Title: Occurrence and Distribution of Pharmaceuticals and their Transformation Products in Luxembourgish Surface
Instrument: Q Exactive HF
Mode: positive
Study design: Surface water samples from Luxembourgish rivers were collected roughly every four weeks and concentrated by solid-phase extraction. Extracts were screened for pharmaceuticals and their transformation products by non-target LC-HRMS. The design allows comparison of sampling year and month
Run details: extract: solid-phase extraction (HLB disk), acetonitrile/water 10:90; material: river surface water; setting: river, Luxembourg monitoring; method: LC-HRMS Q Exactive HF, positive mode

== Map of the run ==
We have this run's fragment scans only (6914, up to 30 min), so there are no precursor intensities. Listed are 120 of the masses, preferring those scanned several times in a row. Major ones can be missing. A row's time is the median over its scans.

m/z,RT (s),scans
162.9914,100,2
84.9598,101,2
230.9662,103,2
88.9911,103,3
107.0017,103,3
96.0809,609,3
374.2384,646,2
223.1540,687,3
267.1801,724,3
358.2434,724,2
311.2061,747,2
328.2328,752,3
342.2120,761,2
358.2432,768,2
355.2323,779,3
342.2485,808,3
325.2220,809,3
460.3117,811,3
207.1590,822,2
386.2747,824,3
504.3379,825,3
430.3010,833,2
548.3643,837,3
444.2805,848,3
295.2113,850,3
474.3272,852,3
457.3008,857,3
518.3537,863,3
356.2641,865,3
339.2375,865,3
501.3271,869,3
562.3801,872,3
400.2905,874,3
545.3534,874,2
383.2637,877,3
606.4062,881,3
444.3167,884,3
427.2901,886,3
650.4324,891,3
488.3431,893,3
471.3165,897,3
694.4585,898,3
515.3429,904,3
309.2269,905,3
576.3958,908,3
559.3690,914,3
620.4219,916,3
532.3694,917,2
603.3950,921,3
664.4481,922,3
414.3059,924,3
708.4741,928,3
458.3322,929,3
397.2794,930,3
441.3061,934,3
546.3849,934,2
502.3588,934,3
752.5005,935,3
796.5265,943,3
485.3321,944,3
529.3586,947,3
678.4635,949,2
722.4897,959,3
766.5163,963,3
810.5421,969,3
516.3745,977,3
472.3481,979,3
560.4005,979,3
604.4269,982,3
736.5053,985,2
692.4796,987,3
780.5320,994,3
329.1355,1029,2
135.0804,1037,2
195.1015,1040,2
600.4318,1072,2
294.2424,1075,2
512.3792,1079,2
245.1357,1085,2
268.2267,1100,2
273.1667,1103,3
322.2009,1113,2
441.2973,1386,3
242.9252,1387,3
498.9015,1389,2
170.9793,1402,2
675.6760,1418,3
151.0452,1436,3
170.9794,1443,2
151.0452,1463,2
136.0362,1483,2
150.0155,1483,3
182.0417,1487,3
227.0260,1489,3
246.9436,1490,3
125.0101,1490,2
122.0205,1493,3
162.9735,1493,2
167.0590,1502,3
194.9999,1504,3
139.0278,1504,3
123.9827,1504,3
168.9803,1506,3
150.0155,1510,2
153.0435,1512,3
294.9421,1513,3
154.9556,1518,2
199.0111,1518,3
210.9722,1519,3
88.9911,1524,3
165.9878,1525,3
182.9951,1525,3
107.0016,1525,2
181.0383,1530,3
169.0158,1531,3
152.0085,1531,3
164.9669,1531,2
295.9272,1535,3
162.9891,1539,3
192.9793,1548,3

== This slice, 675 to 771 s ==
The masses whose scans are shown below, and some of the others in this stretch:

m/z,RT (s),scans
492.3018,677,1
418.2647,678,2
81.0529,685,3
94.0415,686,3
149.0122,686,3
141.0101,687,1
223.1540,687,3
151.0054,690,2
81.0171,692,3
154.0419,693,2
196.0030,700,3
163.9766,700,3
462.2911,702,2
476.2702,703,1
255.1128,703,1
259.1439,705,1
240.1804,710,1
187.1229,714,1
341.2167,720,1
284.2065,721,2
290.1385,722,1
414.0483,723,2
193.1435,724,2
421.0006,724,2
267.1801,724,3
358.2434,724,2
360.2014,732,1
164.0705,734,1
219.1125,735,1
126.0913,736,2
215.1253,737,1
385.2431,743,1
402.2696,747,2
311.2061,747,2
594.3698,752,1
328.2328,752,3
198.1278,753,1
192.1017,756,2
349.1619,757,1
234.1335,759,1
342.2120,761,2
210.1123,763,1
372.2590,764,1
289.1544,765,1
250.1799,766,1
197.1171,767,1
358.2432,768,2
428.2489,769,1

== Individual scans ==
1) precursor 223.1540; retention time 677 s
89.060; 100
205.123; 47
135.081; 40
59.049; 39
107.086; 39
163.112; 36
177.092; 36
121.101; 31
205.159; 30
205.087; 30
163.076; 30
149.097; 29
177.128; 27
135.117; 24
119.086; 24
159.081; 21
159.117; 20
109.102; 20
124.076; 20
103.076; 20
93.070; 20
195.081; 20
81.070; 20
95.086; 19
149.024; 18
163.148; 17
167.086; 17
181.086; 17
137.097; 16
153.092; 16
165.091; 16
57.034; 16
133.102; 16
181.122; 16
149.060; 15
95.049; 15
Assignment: By mass alone: 124.076 C7H10NO+, 103.076 C5H11O2+, 89.060 C4H9O2+, 59.049 C3H7O+. Often a marker: 89.060 (polyethylene glycol unit); isomers are possible.

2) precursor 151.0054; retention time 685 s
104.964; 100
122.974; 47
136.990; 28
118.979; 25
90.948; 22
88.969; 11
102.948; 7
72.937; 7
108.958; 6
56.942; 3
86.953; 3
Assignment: Reads as inorganic or metal-containing ion.

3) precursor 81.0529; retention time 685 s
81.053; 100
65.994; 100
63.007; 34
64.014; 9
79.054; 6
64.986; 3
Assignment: Ion formula probably C5H6N+. What was isolated is the M+1 isotope of that ion.

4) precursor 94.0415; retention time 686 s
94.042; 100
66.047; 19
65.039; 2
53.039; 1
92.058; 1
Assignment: Mass differences fit CO to 66.047. By mass alone: 65.039 C5H5+, 53.039 C4H5+.

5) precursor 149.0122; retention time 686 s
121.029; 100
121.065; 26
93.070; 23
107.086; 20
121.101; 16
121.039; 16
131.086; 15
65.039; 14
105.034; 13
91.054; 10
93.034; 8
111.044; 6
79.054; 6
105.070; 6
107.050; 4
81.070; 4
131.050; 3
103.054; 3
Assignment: No confident match or formula.

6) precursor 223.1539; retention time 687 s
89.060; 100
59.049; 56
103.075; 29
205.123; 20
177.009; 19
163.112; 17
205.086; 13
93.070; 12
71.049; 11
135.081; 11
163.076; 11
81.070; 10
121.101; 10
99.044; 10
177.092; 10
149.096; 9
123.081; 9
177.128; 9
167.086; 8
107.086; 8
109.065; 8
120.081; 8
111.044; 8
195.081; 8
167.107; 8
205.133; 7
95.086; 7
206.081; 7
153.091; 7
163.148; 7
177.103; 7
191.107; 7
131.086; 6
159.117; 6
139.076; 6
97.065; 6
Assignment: Ion C10H23O5+, likely [M+H]+ of C10H22O5; structure open.
Annotated peaks:
- m/z 59.049 C3H7O+ (loss of C7H16O4)
- m/z 71.049 C4H7O+
- m/z 81.070 C6H9+
- m/z 89.060 C4H9O2+ (loss of C6H14O3)
- m/z 93.070 C7H9+
- m/z 95.086 C7H11+
- m/z 97.065 C6H9O+
- m/z 99.044 C5H7O2+
- m/z 103.075 C5H11O2+ (loss of C5H12O3)
- m/z 107.086 C8H11+
- m/z 109.065 C7H9O+
- m/z 111.044 C6H7O2+
- m/z 121.101 C9H13+
- m/z 123.081 C8H11O+
- m/z 135.081 C9H11O+
- m/z 139.076 C8H11O2+
- m/z 153.091 C9H13O2+

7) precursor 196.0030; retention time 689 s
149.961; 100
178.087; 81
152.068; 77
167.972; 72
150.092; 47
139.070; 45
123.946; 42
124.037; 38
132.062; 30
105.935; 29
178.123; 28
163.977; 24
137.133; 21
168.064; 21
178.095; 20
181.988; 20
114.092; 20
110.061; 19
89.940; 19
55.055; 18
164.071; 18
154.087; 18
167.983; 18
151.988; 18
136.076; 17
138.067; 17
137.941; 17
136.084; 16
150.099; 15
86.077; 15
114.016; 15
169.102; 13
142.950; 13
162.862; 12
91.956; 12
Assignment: Probably not a sample metabolite as such: iron adduct ion, FeC4H12O5+. A better scan would help confirm this.

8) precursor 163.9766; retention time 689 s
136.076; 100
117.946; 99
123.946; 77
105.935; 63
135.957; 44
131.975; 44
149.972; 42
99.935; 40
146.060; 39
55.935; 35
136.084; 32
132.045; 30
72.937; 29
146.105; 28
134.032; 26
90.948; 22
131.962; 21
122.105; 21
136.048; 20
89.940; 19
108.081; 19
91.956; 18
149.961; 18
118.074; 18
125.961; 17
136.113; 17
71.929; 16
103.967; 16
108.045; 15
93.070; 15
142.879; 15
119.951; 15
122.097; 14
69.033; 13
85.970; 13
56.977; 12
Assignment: Reads as inorganic or metal-containing ion.

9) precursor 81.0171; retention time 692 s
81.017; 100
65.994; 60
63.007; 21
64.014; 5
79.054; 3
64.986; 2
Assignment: Mass differences fit H2O to 63.007.

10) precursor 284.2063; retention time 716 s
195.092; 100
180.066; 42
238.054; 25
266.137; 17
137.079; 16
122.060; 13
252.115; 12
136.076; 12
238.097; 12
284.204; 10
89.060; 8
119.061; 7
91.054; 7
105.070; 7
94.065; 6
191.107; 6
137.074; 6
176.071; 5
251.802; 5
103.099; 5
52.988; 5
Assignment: Ion formula probably C12H30NO6+. A better scan would help confirm this.

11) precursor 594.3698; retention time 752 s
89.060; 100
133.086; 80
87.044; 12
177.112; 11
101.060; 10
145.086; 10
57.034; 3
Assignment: Ion C25H56NO14+, likely [M+NH4]+ of C25H52O14; structure open. Likely class: Glycerolipids.
Annotated peaks:
- m/z 87.044 C4H7O2+
- m/z 89.060 C4H9O2+
- m/z 101.060 C5H9O2+
- m/z 133.086 C6H13O3+
- m/z 145.086 C7H13O3+
- m/z 177.112 C8H17O4+
Candidates for C25H52O14 [M+NH4]+, with the chance of each:
- OCCOCCOCCOCCOCCOCCOCC(O)COCCOCCOCCOCCOCCO (in silico), p=7%
- OCCOCCOCCOCCOCCOCCOCCOCCOCCOCCOCCOCC(O)CO (in silico), p=5%
- COC(O)COCCOCCOCCOCCOCCOCCOCCOCCOCCOCCOCCO, p=4%
- OCCOCCOCCOCCOCCOCCOCCOCC(O)COCCOCCOCCOCCO (in silico), p=3%
- other, p=81%

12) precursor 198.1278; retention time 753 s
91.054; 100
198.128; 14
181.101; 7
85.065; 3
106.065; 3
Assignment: The ion is C14H16N+.
Annotated peaks:
- m/z 91.054 C7H7+ (loss of C7H9N)
- m/z 181.101 C14H13+ (loss of NH3)
- m/z 198.128 C14H16N+ precursor

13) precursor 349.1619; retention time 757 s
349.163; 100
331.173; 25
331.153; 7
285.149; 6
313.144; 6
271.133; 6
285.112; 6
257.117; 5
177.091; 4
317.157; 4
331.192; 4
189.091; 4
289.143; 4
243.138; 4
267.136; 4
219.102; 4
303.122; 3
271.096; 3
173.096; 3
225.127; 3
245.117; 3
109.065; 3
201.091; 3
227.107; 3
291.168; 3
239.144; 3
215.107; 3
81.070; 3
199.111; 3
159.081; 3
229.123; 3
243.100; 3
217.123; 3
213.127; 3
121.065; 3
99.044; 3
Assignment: Ion formula probably C14H30KO7+. Another ion of the same compound would help confirm this.

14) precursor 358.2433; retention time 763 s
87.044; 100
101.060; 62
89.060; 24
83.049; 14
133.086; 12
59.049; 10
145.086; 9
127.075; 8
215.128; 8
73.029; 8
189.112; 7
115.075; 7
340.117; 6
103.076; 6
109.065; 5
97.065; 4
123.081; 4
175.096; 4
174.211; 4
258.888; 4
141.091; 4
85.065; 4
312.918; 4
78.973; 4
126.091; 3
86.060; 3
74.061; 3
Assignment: Ion C15H36NO8+, likely [M+NH4]+ of C15H32O8; structure open.
Annotated peaks:
- m/z 59.049 C3H7O+
- m/z 73.029 C3H5O2+
- m/z 83.049 C5H7O+
- m/z 87.044 C4H7O2+
- m/z 89.060 C4H9O2+
- m/z 97.065 C6H9O+
- m/z 101.060 C5H9O2+
- m/z 103.076 C5H11O2+
- m/z 109.065 C7H9O+
- m/z 115.075 C6H11O2+
- m/z 123.081 C8H11O+
- m/z 127.075 C7H11O2+
- m/z 133.086 C6H13O3+
- m/z 145.086 C7H13O3+
- m/z 175.096 C8H15O4+
- m/z 189.112 C9H17O4+

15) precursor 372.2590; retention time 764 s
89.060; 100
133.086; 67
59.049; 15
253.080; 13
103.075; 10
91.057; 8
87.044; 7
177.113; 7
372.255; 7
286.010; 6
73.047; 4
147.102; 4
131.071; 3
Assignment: Ion C16H38NO8+, likely [M+NH4]+ of C16H34O8; structure open. Likely class: Organooxygen compounds.
Annotated peaks:
- m/z 59.049 C3H7O+
- m/z 87.044 C4H7O2+
- m/z 89.060 C4H9O2+
- m/z 103.075 C5H11O2+
- m/z 133.086 C6H13O3+
- m/z 177.113 C8H17O4+
- m/z 372.255 C16H38NO8+ precursor
Candidates for C16H34O8 [M+NH4]+, with the chance of each:
- COCCOCCOCCOCCOCCOCCOCCOC, p=8%
- CC(O)COC(C)COCCOCCOCCOCCOCCO (in silico), p=6%
- OCCCOCCOCCOCCOCCOCCOCCCO, p=4%
- other, p=82%

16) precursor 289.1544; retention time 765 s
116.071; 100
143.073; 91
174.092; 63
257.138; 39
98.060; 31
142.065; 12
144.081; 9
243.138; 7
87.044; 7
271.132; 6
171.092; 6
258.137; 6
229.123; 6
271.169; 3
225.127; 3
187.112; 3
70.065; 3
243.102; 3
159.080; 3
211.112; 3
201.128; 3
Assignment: By mass alone: 171.092 C11H11N2+, 144.081 C10H10N+, 142.065 C10H8N+, 116.071 C5H10NO2+, 98.060 C5H8NO+, 87.044 C4H7O2+. Ranked ion formulas (unconfirmed): C16H21N2O3+ 0.46.

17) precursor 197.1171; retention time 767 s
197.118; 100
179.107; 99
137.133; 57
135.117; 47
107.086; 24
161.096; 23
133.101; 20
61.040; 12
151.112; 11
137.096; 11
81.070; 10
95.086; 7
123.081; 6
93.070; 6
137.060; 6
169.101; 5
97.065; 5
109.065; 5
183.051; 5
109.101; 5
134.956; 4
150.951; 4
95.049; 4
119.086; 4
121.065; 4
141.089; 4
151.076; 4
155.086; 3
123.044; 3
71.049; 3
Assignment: Formula C11H16O3, ion [M+H]+. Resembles Loliolide (CC1(C)CC(O)CC2(C)OC(=O)C=C12) but not peak for peak; possibly an isomer. (Organoheterocyclic compounds / Benzofurans).
Annotated peaks:
- m/z 81.070 C6H9+ (loss of C5H8O3)
- m/z 93.070 C7H9+ (loss of C4H8O3)
- m/z 95.049 C6H7O+ (loss of C5H10O2)
- m/z 95.086 C7H11+ (loss of C4H6O3)
- m/z 107.086 C8H11+ (loss of C3H6O3)
- m/z 109.065 C7H9O+ (loss of C4H8O2)
- m/z 109.101 C8H13+ (loss of C3H4O3)
- m/z 119.086 C9H11+ (loss of C2H6O3)
- m/z 121.065 C8H9O+ (loss of C3H8O2)
- m/z 123.044 C7H7O2+ (loss of C4H10O)
- m/z 123.081 C8H11O+ (loss of C3H6O2)
- m/z 133.101 C10H13+ (loss of CH2O2 + H2O)
- m/z 135.117 C10H15+ (loss of CH2O3)
- m/z 137.060 C8H9O2+ (loss of C3H8O)
- m/z 137.096 C9H13O+ (loss of C2H4O2)
- m/z 151.076 C9H11O2+ (loss of C2H6O)
- m/z 151.112 C10H15O+ (loss of CH2O2)
- m/z 161.096 C11H13O+ (loss of 2 H2O)
- m/z 179.107 C11H15O2+ (loss of H2O)
- m/z 197.118 C11H17O3+ precursor

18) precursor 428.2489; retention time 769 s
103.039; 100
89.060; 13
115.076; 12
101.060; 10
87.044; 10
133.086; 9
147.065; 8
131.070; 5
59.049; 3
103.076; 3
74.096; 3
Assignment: Ion C18H38NO10+, likely [M+NH4]+ of C18H34O10; structure open.
Annotated peaks:
- m/z 87.044 C4H7O2+
- m/z 89.060 C4H9O2+
- m/z 101.060 C5H9O2+
- m/z 103.039 C4H7O3+
- m/z 115.076 C6H11O2+
- m/z 131.070 C6H11O3+
- m/z 133.086 C6H13O3+
- m/z 147.065 C6H11O4+
Candidates for C18H34O10 [M+NH4]+, with the chance of each:
- O=C1COCCOCCOCCOCCOCCOCCOCCOCCO1 (in silico), p=19%
- other, p=81%

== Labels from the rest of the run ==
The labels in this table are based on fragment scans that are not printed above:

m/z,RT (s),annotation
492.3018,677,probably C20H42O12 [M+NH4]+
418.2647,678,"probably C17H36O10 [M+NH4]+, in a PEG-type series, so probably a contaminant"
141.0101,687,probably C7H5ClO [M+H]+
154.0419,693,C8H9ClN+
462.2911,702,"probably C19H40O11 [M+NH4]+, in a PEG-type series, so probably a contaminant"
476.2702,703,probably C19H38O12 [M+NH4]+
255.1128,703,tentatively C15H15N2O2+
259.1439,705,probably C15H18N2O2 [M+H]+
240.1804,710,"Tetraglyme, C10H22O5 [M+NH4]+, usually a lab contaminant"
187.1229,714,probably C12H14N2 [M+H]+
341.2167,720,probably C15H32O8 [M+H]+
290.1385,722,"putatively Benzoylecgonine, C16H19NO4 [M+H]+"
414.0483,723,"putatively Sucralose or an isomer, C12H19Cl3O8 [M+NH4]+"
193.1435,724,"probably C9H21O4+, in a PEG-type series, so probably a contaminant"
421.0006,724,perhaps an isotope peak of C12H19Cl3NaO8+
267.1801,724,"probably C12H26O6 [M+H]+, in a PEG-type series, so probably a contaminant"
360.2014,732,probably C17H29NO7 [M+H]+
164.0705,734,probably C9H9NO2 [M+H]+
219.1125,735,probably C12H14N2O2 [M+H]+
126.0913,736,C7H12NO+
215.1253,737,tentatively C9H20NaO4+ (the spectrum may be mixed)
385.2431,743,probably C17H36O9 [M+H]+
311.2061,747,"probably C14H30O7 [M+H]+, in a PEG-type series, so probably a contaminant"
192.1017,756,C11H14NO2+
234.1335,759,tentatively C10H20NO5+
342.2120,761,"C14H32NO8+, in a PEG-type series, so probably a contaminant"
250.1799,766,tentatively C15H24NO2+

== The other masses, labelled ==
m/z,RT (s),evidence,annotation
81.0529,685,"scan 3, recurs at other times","perhaps an isotope peak of C5H6N+ (perhaps background, or a peak's tail)"
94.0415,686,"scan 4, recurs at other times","unknown (perhaps background, or a peak's tail)"
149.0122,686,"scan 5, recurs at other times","unknown (perhaps background, or a peak's tail)"
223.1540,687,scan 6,"probably C10H22O5 [M+H]+, in a PEG-type series, so probably a contaminant"
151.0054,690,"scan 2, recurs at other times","probably an inorganic or metal-containing ion (perhaps background, or a peak's tail)"
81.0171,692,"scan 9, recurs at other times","unknown (perhaps background, or a peak's tail)"
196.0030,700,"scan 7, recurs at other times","probably an iron adduct ion (perhaps background, or a peak's tail)"
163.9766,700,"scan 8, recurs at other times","probably an inorganic or metal-containing ion (perhaps background, or a peak's tail)"
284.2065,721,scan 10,"tentatively C12H30NO6+, in a PEG-type series, so probably a contaminant"
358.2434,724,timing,probably [M+NH4]+ of the molecule that gives 341.2167 (C15H32O8)
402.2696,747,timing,probably [M+NH4]+ of the molecule that gives 385.2431 (C17H36O9)
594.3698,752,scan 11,"probably C25H52O14 [M+NH4]+, in a PEG-type series, so probably a contaminant"
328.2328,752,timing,"probably [M+NH4]+ of the molecule that gives 311.2061 (C14H30O7), in a PEG-type series, so probably a contaminant"
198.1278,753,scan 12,C14H16N+
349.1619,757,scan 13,tentatively C14H30KO7+
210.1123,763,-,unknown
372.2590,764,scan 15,"probably C16H34O8 [M+NH4]+, in a PEG-type series, so probably a contaminant"
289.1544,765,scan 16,unknown
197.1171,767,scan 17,"tentatively Loliolide or an isomer, C11H16O3 [M+H]+"
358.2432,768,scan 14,"probably C15H32O8 [M+NH4]+, in a PEG-type series, so probably a contaminant"
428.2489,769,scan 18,probably C18H34O10 [M+NH4]+

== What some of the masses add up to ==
- At 720 s, 2 masses probably come from one molecule, C15H32O8: 341.2167 [M+H]+ and 358.2434 [M+NH4]+.
- At 743 s, 2 masses probably come from one molecule, C17H36O9: 385.2431 [M+H]+ and 402.2696 [M+NH4]+.
- At 747 s, 2 masses probably come from one molecule, C14H30O7, in a PEG-type series, so probably a contaminant: 311.2061 [M+H]+ and 328.2328 [M+NH4]+.